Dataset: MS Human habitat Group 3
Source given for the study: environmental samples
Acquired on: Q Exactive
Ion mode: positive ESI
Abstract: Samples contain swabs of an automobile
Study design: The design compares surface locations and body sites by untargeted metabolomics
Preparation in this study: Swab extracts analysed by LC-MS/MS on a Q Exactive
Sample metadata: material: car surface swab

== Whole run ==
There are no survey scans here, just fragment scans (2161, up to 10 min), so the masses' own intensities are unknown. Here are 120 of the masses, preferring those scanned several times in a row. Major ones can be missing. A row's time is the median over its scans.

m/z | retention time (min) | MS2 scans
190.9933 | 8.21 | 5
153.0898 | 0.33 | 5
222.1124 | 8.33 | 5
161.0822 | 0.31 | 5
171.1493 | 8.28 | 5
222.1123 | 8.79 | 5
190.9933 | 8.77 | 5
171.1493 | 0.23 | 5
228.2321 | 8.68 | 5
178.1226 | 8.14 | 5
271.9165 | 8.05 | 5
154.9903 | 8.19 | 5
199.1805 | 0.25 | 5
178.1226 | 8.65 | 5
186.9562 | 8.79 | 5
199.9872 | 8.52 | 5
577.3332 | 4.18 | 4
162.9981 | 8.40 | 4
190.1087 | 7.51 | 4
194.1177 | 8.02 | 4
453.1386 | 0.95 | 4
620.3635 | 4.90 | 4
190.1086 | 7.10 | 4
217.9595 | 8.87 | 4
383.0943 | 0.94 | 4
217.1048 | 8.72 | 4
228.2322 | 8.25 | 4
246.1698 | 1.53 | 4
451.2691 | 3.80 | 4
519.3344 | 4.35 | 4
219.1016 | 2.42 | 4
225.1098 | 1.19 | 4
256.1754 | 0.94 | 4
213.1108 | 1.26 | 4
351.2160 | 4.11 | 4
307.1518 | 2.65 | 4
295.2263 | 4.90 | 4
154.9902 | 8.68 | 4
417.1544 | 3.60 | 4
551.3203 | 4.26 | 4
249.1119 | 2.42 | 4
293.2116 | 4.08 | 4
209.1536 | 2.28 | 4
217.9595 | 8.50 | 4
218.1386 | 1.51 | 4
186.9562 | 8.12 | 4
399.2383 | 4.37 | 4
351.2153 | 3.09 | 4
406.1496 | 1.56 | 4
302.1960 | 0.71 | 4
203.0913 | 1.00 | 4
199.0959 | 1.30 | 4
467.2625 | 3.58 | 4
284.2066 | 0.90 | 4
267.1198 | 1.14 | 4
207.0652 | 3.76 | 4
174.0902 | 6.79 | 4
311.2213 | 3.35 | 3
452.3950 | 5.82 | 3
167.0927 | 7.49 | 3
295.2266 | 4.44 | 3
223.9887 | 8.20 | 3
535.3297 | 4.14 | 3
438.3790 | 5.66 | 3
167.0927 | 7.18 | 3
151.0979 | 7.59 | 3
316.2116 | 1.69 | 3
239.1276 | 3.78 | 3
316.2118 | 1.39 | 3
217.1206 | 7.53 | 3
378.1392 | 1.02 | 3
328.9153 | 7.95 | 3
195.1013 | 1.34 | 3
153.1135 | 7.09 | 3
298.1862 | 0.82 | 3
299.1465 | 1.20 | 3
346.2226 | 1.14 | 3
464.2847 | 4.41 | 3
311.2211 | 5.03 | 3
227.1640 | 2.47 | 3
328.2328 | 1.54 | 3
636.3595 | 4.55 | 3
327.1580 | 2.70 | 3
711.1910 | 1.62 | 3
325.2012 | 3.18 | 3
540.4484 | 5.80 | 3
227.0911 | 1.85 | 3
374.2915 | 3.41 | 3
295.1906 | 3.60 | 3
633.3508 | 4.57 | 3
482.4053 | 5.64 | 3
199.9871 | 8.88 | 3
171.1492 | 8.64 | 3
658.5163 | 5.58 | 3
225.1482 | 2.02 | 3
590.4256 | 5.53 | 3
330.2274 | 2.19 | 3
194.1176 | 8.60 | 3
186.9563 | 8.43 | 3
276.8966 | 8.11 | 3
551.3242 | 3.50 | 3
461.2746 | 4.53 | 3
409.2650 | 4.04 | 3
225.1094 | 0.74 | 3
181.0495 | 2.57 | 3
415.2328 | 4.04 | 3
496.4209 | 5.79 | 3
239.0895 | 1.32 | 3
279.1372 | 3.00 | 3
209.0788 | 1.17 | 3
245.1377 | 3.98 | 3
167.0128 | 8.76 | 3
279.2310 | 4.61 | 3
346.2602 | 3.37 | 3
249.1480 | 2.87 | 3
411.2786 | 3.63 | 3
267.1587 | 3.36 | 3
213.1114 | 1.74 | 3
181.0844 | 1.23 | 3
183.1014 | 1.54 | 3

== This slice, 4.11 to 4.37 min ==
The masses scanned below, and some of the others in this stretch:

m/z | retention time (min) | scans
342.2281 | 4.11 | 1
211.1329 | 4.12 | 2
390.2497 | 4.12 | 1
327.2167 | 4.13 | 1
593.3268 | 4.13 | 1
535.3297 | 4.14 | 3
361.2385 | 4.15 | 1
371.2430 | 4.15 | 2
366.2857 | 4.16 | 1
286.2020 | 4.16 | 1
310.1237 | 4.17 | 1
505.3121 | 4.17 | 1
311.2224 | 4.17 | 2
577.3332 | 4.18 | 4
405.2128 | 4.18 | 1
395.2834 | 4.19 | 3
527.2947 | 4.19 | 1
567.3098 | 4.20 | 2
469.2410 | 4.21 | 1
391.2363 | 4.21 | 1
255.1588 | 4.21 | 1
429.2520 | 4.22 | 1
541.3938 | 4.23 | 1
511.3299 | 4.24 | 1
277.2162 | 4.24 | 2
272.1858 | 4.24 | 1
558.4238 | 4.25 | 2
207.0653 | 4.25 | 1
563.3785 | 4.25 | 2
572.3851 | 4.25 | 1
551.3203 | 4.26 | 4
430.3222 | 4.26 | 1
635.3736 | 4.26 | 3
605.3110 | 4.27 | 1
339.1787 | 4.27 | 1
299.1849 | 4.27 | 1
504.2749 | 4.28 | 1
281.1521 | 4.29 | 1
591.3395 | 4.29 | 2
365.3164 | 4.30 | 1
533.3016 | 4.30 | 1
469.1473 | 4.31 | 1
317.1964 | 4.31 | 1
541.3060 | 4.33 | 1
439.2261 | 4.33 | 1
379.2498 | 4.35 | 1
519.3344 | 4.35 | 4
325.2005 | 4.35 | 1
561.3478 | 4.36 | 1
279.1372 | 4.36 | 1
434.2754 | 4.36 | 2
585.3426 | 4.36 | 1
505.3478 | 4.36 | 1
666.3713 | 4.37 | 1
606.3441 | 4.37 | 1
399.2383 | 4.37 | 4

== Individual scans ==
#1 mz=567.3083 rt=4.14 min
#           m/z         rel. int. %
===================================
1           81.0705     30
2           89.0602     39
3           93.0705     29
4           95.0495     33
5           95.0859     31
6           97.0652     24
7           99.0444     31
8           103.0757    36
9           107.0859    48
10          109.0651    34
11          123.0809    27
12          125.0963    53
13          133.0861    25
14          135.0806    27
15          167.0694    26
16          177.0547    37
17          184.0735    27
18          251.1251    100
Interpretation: Small ions: 133.0861 C6H13O3+, 109.0651 C7H9O+, 107.0859 C8H11+, 103.0757 C5H11O2+, 99.0444 C5H7O2+, 97.0652 C6H9O+, 95.0859 C7H11+, 95.0495 C6H7O+, 93.0705 C7H9+, 89.0602 C4H9O2+, 81.0705 C6H9+. Commonly read as 133.0861 (polyethylene glycol unit), 89.0602 (polyethylene glycol unit), though other structures fit.

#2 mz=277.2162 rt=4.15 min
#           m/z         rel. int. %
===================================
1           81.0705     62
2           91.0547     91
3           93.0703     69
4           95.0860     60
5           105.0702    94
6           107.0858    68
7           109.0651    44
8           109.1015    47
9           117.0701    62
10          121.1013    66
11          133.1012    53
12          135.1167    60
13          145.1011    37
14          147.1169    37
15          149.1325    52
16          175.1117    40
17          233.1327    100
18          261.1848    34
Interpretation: Small ions: 149.1325 C11H17+, 147.1169 C11H15+, 145.1011 C11H13+, 135.1167 C10H15+, 133.1012 C10H13+, 117.0701 C9H9+, 109.1015 C8H13+, 109.0651 C7H9O+, 107.0858 C8H11+, 105.0702 C8H9+, 95.0860 C7H11+, 93.0703 C7H9+, 91.0547 C7H7+, 81.0705 C6H9+. Commonly read as 91.0547 (benzyl or tropylium), though other structures fit.

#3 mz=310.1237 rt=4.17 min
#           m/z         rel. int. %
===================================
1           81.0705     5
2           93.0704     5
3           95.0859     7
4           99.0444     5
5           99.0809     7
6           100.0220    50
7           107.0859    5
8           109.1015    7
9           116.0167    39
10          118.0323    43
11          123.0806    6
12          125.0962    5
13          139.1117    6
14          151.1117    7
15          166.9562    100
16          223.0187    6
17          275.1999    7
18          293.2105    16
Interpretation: Small ions: 151.1117 C10H15O+, 139.1117 C9H15O+, 109.1015 C8H13+, 107.0859 C8H11+, 99.0809 C6H11O+, 99.0444 C5H7O2+, 95.0859 C7H11+, 93.0704 C7H9+, 81.0705 C6H9+.

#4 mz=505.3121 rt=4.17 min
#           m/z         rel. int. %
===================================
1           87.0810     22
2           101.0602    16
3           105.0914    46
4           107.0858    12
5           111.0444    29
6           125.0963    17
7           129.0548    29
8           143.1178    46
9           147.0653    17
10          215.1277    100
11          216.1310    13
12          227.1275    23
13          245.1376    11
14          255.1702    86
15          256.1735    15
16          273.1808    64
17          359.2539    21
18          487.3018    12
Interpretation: C24H45N2O9+; most likely C24H44N2O9 as [M+H]+. No structure assigned. Confidence 0.82.
Peak assignments:
  87.0810 C5H11O+
  101.0602 C5H9O2+
  105.0914 C5H13O2+
  107.0858 C8H11+
  111.0444 C6H7O2+
  129.0548 C6H9O3+
  143.1178 C7H15N2O+
  147.0653 C6H11O4+
  215.1277 C11H19O4+
  227.1275 C12H19O4+
  245.1376 C12H21O5+
  255.1702 C13H23N2O3+
  273.1808 C13H25N2O4+
  359.2539 C18H35N2O5+
  487.3018 C24H43N2O8+

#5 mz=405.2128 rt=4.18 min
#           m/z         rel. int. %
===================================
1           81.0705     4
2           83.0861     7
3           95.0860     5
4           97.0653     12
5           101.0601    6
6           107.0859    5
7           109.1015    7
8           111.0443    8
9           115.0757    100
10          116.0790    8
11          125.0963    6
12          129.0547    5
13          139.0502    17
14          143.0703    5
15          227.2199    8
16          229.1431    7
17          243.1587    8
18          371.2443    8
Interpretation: Small ions: 139.0502 C6H7N2O2+, 129.0547 C6H9O3+, 115.0757 C6H11O2+, 111.0443 C6H7O2+, 109.1015 C8H13+, 101.0601 C5H9O2+, 97.0653 C6H9O+, 83.0861 C6H11+. Formula candidates: C19H33O9+ 0.29; C20H29N4O5+ 0.13.

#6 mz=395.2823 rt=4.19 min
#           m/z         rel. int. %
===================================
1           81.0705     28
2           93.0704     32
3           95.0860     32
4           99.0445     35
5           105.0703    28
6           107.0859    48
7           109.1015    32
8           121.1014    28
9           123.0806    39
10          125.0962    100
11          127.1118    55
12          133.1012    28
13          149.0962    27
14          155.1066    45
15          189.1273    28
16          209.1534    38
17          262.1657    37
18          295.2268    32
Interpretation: Formula candidates: C20H43O5S+ 0.82. If right, neutral C20H42O5S, [M+H]+. Assuming C20H43O5S+: fragments: 295.2268 C18H31O3+, 209.1534 C13H21O2+, 189.1273 C13H17O+, 155.1066 C9H15O2+, 133.1012 C10H13+, 127.1118 C8H15O+, 109.1015 C8H13+, 107.0859 C8H11+, 105.0703 C8H9+, 99.0445 C5H7O2+, 95.0860 C7H11+, 93.0704 C7H9+, 81.0705 C6H9+.

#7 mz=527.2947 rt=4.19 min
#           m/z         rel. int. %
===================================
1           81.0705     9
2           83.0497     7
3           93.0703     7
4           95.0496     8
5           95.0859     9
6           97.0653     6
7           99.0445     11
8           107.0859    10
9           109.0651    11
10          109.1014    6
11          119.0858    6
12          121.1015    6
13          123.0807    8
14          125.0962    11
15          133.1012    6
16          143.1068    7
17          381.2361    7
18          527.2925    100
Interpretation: Comes out with scan 4, and the two masses fit one molecule, C24H44N2O9, as [M+H]+ there and [M+Na]+ here. The ion is then C24H44N2NaO9+.
Peak assignments:
  81.0705 C6H9+
  83.0497 C5H7O+
  93.0703 C7H9+
  95.0496 C6H7O+
  95.0859 C7H11+
  97.0653 C6H9O+
  99.0445 C5H7O2+
  107.0859 C8H11+
  109.0651 C7H9O+
  109.1014 C8H13+
  119.0858 C9H11+
  133.1012 C10H13+
  143.1068 C8H15O2+
  381.2361 C18H34N2NaO5+
  527.2925 C24H44N2NaO9+ precursor

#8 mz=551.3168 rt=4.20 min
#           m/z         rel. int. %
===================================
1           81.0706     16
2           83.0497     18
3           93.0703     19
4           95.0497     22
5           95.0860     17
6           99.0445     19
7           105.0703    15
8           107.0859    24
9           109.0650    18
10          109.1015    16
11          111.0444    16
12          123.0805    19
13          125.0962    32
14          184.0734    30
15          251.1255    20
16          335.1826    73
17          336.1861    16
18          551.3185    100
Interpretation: Small ions: 111.0444 C6H7O2+, 109.1015 C8H13+, 109.0650 C7H9O+, 107.0859 C8H11+, 105.0703 C8H9+, 99.0445 C5H7O2+, 95.0860 C7H11+, 95.0497 C6H7O+, 93.0703 C7H9+, 83.0497 C5H7O+, 81.0706 C6H9+.

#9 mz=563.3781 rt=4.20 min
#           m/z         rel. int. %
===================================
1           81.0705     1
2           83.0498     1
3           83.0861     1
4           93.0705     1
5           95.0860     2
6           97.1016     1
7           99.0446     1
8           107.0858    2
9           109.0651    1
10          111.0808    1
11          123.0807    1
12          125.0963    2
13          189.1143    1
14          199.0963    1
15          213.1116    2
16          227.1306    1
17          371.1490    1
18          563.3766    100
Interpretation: Tentatively PPG (9), CC(O)COC(C)COC(C)COC(C)COC(C)COC(C)COC(C)COC(C)COC(C)CO or a related isomer (C27H56O10, [M+Na]+). This ion alone may not settle the call. Confidence 0.53.
Peak assignments:
  81.0705 C6H9+
  83.0498 C5H7O+
  83.0861 C6H11+
  93.0705 C7H9+
  95.0860 C7H11+
  97.1016 C7H13+
  99.0446 C5H7O2+
  107.0858 C8H11+
  109.0651 C7H9O+
  111.0808 C7H11O+
  199.0963 C10H15O4+
  213.1116 C11H17O4+
  563.3766 C27H56NaO10+ precursor

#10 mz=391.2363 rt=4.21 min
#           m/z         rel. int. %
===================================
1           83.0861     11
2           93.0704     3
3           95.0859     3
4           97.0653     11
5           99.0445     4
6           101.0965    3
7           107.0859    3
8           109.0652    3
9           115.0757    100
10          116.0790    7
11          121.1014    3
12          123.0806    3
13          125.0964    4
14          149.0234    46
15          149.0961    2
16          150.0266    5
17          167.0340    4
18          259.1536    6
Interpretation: Small ions: 115.0757 C6H11O2+, 97.0653 C6H9O+, 83.0861 C6H11+.

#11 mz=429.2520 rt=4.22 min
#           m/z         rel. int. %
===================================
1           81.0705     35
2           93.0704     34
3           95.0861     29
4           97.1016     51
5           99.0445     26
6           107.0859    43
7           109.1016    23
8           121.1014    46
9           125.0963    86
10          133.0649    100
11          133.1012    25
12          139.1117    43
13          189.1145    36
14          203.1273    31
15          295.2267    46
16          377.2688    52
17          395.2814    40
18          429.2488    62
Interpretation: Small ions: 139.1117 C9H15O+, 133.1012 C10H13+, 109.1016 C8H13+, 107.0859 C8H11+, 99.0445 C5H7O2+, 97.1016 C7H13+, 95.0861 C7H11+, 93.0704 C7H9+, 81.0705 C6H9+.

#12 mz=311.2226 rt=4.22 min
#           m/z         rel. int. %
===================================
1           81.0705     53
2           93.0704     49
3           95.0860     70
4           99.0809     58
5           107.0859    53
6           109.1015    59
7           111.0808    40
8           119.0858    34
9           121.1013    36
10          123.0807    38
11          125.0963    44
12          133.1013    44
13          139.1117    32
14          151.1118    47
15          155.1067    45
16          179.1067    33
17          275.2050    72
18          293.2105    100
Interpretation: The ion is C18H31O4+. Confidence 1.00.
Peak assignments:
  81.0705 C6H9+
  93.0704 C7H9+
  95.0860 C7H11+
  99.0809 C6H11O+
  107.0859 C8H11+
  109.1015 C8H13+
  111.0808 C7H11O+
  119.0858 C9H11+
  133.1013 C10H13+
  139.1117 C9H15O+
  151.1118 C10H15O+
  155.1067 C9H15O2+
  179.1067 C11H15O2+
  293.2105 C18H29O3+

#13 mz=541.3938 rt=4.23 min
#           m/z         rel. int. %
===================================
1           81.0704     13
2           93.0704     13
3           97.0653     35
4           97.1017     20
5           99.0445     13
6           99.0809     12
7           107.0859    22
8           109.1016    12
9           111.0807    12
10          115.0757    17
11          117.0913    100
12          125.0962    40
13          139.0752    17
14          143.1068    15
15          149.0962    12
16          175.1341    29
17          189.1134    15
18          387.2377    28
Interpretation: Tentatively PPG (9), CC(O)COC(C)COC(C)COC(C)COC(C)COC(C)COC(C)COC(C)COC(C)CO (C27H56O10, [M+H]+). This scan alone may not settle the call. Confidence 0.61.
Chance of each structure for C27H56O10 [M+H]+:
  PPG (9), CC(O)COC(C)COC(C)COC(C)COC(C)COC(C)COC(C)COC(C)COC(C)CO: 0.61
  other: 0.39
Peak assignments:
  81.0704 C6H9+
  93.0704 C7H9+
  97.0653 C6H9O+
  97.1017 C7H13+
  99.0445 C5H7O2+
  99.0809 C6H11O+
  107.0859 C8H11+
  109.1016 C8H13+
  111.0807 C7H11O+
  115.0757 C6H11O2+
  117.0913 C6H13O2+
  139.0752 C8H11O2+
  143.1068 C8H15O2+

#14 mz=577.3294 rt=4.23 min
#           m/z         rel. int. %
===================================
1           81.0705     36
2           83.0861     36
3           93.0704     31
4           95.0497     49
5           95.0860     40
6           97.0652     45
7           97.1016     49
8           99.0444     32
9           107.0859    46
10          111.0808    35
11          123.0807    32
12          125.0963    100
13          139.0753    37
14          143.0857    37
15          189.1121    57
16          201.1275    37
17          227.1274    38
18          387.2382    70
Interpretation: Small ions: 143.0857 C11H11+, 111.0808 C7H11O+, 107.0859 C8H11+, 99.0444 C5H7O2+, 97.1016 C7H13+, 97.0652 C6H9O+, 95.0860 C7H11+, 95.0497 C6H7O+, 93.0704 C7H9+, 83.0861 C6H11+, 81.0705 C6H9+. Formula candidates: C32H50O7P+ 0.50.

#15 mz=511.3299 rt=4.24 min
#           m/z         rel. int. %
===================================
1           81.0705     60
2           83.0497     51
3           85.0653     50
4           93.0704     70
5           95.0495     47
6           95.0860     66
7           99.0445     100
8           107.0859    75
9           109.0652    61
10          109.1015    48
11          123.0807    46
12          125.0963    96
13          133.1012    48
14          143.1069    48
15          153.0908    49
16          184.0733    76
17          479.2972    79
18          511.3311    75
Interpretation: Small ions: 143.1069 C8H15O2+, 133.1012 C10H13+, 109.1015 C8H13+, 109.0652 C7H9O+, 107.0859 C8H11+, 99.0445 C5H7O2+, 95.0860 C7H11+, 95.0495 C6H7O+, 93.0704 C7H9+, 85.0653 C5H9O+, 83.0497 C5H7O+, 81.0705 C6H9+.

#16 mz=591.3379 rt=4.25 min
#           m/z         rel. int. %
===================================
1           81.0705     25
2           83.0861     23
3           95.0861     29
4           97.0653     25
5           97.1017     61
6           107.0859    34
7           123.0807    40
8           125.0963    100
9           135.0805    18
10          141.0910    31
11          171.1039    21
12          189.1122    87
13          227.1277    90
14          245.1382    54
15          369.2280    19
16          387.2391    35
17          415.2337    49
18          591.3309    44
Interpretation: Formula candidates: C29H51O12+ 0.76. If right, neutral C29H50O12, [M+H]+. Assuming C29H51O12+: assigned product ions: 415.2337 C21H35O8+, 387.2391 C20H35O7+, 369.2280 C20H33O6+, 245.1382 C12H21O5+, 227.1277 C12H19O4+, 189.1122 C9H17O4+, 141.0910 C8H13O2+, 107.0859 C8H11+, 97.1017 C7H13+, 97.0653 C6H9O+, 95.0861 C7H11+, 83.0861 C6H11+, 81.0705 C6H9+.

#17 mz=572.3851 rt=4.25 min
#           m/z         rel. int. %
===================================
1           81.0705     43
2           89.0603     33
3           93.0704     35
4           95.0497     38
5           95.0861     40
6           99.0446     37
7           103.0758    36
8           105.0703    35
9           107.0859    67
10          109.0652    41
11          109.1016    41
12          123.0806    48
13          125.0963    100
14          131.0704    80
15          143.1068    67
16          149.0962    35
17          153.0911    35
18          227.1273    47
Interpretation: Small ions: 143.1068 C8H15O2+, 131.0704 C6H11O3+, 109.1016 C8H13+, 109.0652 C7H9O+, 107.0859 C8H11+, 105.0703 C8H9+, 103.0758 C5H11O2+, 99.0446 C5H7O2+, 95.0861 C7H11+, 95.0497 C6H7O+, 93.0704 C7H9+, 89.0603 C4H9O2+, 81.0705 C6H9+. Commonly read as 89.0603 (polyethylene glycol unit), though other structures fit.

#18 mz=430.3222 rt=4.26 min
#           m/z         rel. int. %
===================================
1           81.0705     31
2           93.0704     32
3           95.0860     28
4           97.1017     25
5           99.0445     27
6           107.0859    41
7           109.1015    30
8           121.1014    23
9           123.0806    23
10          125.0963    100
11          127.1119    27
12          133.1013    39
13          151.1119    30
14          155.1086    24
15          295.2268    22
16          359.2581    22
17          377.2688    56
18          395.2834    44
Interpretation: Small ions: 151.1119 C10H15O+, 133.1013 C10H13+, 127.1119 C8H15O+, 109.1015 C8H13+, 107.0859 C8H11+, 99.0445 C5H7O2+, 97.1017 C7H13+, 95.0860 C7H11+, 93.0704 C7H9+, 81.0705 C6H9+.

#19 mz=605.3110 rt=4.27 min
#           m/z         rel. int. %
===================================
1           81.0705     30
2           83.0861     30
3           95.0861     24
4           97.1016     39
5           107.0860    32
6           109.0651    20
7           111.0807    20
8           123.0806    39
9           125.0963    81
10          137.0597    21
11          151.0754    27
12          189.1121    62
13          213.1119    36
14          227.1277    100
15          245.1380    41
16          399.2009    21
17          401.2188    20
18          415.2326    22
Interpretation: Formula candidates: C36H45O8+ 0.71. If right, neutral C36H44O8, [M+H]+. Assuming C36H45O8+: peaks explained: 415.2326 C21H35O8+, 401.2188 C20H33O8+, 399.2009 C20H31O8+, 245.1380 C12H21O5+, 227.1277 C12H19O4+, 213.1119 C11H17O4+, 189.1121 C9H17O4+, 151.0754 C9H11O2+, 137.0597 C8H9O2+, 111.0807 C7H11O+, 109.0651 C7H9O+, 107.0860 C8H11+, 97.1016 C7H13+, 95.0861 C7H11+, 83.0861 C6H11+, 81.0705 C6H9+.

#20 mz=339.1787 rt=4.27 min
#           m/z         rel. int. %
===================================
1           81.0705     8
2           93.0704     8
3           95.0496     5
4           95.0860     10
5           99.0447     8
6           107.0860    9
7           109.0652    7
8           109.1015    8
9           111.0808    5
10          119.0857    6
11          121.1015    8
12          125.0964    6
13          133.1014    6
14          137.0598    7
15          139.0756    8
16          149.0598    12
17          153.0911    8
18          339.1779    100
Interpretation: Small ions: 133.1014 C10H13+, 119.0857 C9H11+, 111.0808 C7H11O+, 109.1015 C8H13+, 109.0652 C7H9O+, 107.0860 C8H11+, 99.0447 C5H7O2+, 95.0860 C7H11+, 95.0496 C6H7O+, 93.0704 C7H9+, 81.0705 C6H9+. Formula candidates: C18H27O6+ 0.43.

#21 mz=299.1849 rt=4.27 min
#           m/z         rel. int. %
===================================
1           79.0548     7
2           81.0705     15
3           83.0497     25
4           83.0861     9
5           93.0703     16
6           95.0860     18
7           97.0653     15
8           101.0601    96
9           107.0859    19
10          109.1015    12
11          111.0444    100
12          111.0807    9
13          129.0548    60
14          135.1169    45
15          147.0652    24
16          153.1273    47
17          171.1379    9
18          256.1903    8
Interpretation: The ion is C16H27O5+. Confidence 1.00.
Peak assignments:
  79.0548 C6H7+
  81.0705 C6H9+
  83.0497 C5H7O+
  83.0861 C6H11+
  93.0703 C7H9+
  95.0860 C7H11+
  97.0653 C6H9O+
  101.0601 C5H9O2+
  107.0859 C8H11+
  109.1015 C8H13+
  111.0444 C6H7O2+
  111.0807 C7H11O+
  129.0548 C6H9O3+
  135.1169 C10H15+
  147.0652 C6H11O4+
  153.1273 C10H17O+
  171.1379 C10H19O2+

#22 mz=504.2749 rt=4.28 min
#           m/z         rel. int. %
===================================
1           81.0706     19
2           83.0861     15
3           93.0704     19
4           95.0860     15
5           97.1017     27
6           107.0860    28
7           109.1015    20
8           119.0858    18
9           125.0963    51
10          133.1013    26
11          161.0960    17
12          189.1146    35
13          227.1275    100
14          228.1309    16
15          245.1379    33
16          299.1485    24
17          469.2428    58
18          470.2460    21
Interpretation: Small ions: 133.1013 C10H13+, 119.0858 C9H11+, 109.1015 C8H13+, 107.0860 C8H11+, 97.1017 C7H13+, 95.0860 C7H11+, 93.0704 C7H9+, 83.0861 C6H11+, 81.0706 C6H9+.

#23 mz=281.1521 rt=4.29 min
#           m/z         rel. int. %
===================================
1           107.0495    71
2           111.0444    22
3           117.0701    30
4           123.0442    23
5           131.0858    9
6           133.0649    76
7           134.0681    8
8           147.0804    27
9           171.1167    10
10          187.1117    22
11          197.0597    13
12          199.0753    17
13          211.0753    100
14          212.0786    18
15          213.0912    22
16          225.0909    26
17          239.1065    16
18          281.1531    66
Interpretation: C19H21O2+; most likely C19H20O2 as [M+H]+. No structure assigned. Confidence 0.84.
Chance of each structure for C19H20O2 [M+H]+:
  Oc1ccc2cc1Oc1ccc(cc1)CCCC=CCC2: 0.46
  other: 0.54
Peak assignments:
  107.0495 C7H7O+
  111.0444 C6H7O2+
  117.0701 C9H9+
  123.0442 C7H7O2+
  131.0858 C10H11+
  133.0649 C9H9O+
  147.0804 C10H11O+
  171.1167 C13H15+
  187.1117 C13H15O+
  197.0597 C13H9O2+
  199.0753 C13H11O2+
  211.0753 C14H11O2+
  213.0912 C14H13O2+
  225.0909 C15H13O2+
  239.1065 C16H15O2+
  281.1531 C19H21O2+ precursor

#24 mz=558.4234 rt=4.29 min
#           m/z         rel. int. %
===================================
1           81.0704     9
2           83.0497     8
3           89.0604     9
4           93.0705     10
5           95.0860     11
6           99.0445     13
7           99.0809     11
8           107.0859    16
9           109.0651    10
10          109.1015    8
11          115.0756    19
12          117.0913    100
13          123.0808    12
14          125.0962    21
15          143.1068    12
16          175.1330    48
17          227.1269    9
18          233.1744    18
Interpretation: Elutes with scan 9, and together they fit one molecule, C27H56O10, as [M+Na]+ there and [M+NH4]+ here. [M+NH4]+ of C27H56O10, probably PPG (9), CC(O)COC(C)COC(C)COC(C)COC(C)COC(C)COC(C)COC(C)COC(C)CO. Confidence 0.81.
Chance of each structure for C27H56O10 [M+NH4]+:
  PPG (9), CC(O)COC(C)COC(C)COC(C)COC(C)COC(C)COC(C)COC(C)COC(C)CO: 0.81
  other: 0.19
Peak assignments:
  81.0704 C6H9+
  83.0497 C5H7O+
  89.0604 C4H9O2+ (piece *COC(C)CO)
  93.0705 C7H9+
  95.0860 C7H11+
  99.0445 C5H7O2+
  99.0809 C6H11O+
  107.0859 C8H11+
  109.0651 C7H9O+
  109.1015 C8H13+
  115.0756 C6H11O2+
  117.0913 C6H13O2+
  143.1068 C8H15O2+
  175.1330 C9H19O3+
  233.1744 C12H25O4+

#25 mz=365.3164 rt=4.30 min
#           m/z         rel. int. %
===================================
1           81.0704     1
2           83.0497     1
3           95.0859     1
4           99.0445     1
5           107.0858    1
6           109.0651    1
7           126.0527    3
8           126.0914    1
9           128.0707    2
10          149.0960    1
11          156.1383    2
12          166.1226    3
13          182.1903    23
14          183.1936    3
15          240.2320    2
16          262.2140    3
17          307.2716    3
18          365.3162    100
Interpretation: C22H41N2O2+; most likely C22H40N2O2 as [M+H]+. No structure assigned. Confidence 0.91.
Chance of each structure for C22H40N2O2 [M+H]+:
  CC1(C)CC2(CC(C)(C)N1)OC1(CCCCCCCCCCC1)NC2=O: 0.18
  CCCCCCN1C(=O)C2(CC(C)(C)NC(C)(C)C2)OC12CCCCC2: 0.11
  CC1(C)CC2(CC(C)(C)N1)OC(C1CCCCCCCCCC1)NC2=O: 0.07
  CCCCCCCCC1CC2(C1)NC(=O)C1(CC(C)(C)NC(C)(C)C1)O2: 0.05
  CC1(C)NCCC2(OC3(CCCCCCCCCCC3)NC2=O)C1(C)C: 0.04
  other: 0.55
Peak assignments:
  81.0704 C6H9+
  83.0497 C5H7O+
  99.0445 C5H7O2+
  128.0707 C6H10NO2+
  156.1383 C9H18NO+
  166.1226 C10H16NO+
  182.1903 C12H24N+
  240.2320 C15H30NO+
  365.3162 C22H41N2O2+ precursor

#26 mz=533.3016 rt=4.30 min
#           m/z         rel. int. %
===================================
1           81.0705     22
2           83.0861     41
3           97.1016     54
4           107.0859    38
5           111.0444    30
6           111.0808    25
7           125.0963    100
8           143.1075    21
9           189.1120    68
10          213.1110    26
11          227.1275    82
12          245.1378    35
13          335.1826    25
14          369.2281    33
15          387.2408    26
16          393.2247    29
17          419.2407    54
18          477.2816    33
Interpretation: Small ions: 111.0808 C7H11O+, 111.0444 C6H7O2+, 107.0859 C8H11+, 97.1016 C7H13+, 83.0861 C6H11+, 81.0705 C6H9+.

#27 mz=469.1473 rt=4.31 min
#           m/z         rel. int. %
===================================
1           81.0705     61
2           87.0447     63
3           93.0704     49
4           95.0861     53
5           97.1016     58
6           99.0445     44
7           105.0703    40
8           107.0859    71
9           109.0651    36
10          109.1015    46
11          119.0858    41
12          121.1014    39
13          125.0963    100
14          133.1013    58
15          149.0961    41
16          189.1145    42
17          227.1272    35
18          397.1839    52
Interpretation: Small ions: 133.1013 C10H13+, 119.0858 C9H11+, 109.1015 C8H13+, 109.0651 C7H9O+, 107.0859 C8H11+, 105.0703 C8H9+, 99.0445 C5H7O2+, 97.1016 C7H13+, 95.0861 C7H11+, 93.0704 C7H9+, 87.0447 C4H7O2+, 81.0705 C6H9+. Formula candidates: C23H26NaO9+ 0.25; C25H25O9+ 0.17. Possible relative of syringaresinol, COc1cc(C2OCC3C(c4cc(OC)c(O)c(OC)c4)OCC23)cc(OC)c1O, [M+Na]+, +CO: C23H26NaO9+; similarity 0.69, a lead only.

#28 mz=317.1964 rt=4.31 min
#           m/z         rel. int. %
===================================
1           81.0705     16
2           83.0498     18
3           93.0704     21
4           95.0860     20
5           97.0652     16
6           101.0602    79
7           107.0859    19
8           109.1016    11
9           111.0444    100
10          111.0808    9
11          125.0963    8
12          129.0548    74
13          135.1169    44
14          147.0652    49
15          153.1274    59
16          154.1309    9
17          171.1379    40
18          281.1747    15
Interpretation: C16H29O6+; most likely C16H28O6 as [M+H]+. No structure assigned. Confidence 0.95.
Peak assignments:
  81.0705 C6H9+
  83.0498 C5H7O+
  93.0704 C7H9+
  95.0860 C7H11+
  97.0652 C6H9O+
  101.0602 C5H9O2+
  107.0859 C8H11+
  109.1016 C8H13+
  111.0444 C6H7O2+
  111.0808 C7H11O+
  129.0548 C6H9O3+
  135.1169 C10H15+
  147.0652 C6H11O4+
  153.1274 C10H17O+
  171.1379 C10H19O2+
  281.1747 C16H25O4+

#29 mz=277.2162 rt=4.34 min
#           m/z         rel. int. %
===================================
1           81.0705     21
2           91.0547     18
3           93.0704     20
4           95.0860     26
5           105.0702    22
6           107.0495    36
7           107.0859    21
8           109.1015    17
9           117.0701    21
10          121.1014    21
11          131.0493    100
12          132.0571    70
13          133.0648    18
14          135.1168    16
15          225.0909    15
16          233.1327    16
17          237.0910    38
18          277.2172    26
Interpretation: The ion is C18H29O2+. Confidence 1.00.
Peak assignments:
  81.0705 C6H9+
  91.0547 C7H7+
  93.0704 C7H9+
  95.0860 C7H11+
  105.0702 C8H9+
  107.0495 C7H7O+
  107.0859 C8H11+
  109.1015 C8H13+
  117.0701 C9H9+
  131.0493 C9H7O+
  132.0571 C9H8O+•
  133.0648 C9H9O+
  135.1168 C10H15+
  277.2172 C18H29O2+ precursor

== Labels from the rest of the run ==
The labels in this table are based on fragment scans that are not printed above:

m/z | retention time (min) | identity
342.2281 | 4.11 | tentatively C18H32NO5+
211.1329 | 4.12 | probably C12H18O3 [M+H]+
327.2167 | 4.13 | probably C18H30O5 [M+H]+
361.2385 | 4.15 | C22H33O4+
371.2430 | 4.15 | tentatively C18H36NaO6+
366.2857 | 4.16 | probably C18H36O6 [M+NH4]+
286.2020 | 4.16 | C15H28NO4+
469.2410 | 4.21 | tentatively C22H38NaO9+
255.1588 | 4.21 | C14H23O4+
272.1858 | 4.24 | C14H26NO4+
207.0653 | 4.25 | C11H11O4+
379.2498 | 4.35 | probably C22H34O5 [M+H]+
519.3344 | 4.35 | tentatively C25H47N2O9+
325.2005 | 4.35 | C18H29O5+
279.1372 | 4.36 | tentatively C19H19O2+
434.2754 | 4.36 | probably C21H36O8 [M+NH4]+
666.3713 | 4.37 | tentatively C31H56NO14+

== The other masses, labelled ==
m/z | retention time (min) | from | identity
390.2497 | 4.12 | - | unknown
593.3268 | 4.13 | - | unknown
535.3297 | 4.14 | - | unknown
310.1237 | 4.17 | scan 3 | unknown
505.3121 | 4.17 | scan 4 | probably C24H44N2O9 [M+H]+
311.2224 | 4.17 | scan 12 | C18H31O4+
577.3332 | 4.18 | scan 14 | unknown
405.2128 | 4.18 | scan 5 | unknown
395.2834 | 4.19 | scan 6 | unknown
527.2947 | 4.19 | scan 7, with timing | probably [M+Na]+ of the molecule that gives 505.3121 (C24H44N2O9)
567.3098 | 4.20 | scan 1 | unknown
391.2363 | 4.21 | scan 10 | unknown
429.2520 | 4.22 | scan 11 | unknown
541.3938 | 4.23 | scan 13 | tentatively PPG (9), C27H56O10 [M+H]+, usually a lab contaminant
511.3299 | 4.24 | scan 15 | unknown
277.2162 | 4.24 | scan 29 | C18H29O2+
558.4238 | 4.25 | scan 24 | likely PPG (9), C27H56O10 [M+NH4]+, usually a lab contaminant
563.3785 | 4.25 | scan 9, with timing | probably [M+Na]+ of the molecule that gives 558.4238 (likely PPG (9)), usually a lab contaminant
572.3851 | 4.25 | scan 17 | unknown
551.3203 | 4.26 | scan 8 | unknown
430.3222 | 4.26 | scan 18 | unknown
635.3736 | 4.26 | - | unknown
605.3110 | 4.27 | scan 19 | unknown
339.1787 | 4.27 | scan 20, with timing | probably [M+Na]+ of the molecule that gives 317.1964 (C16H28O6)
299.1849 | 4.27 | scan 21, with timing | probably [M+H-H2O]+ of the molecule that gives 317.1964 (C16H28O6)
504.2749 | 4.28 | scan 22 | unknown
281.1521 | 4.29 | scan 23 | probably C19H20O2 [M+H]+
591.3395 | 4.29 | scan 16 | unknown
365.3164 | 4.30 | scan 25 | probably C22H40N2O2 [M+H]+
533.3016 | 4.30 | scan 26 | unknown
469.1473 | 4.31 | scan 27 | unknown
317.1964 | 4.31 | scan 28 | probably C16H28O6 [M+H]+
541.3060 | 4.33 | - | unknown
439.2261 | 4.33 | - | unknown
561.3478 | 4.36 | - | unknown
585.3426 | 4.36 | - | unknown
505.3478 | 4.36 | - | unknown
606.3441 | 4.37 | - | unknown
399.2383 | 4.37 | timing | probably [M+H-H2O]+ of the molecule that gives 434.2754 (C21H36O8)

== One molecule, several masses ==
- At 4.17 min, 2 masses probably come from one molecule, C24H44N2O9: 505.3121 [M+H]+ and 527.2947 [M+Na]+.
- At 4.25 min, 2 masses probably come from one molecule, likely PPG (9) (C27H56O10), usually a lab contaminant: 558.4238 [M+NH4]+ and 563.3785 [M+Na]+.
- At 4.31 min, 3 masses probably come from one molecule, C16H28O6: 317.1964 [M+H]+, 339.1787 [M+Na]+ and 299.1849 [M+H-H2O]+.
- At 4.36 min, 2 masses probably come from one molecule, C21H36O8: 434.2754 [M+NH4]+ and 399.2383 [M+H-H2O]+.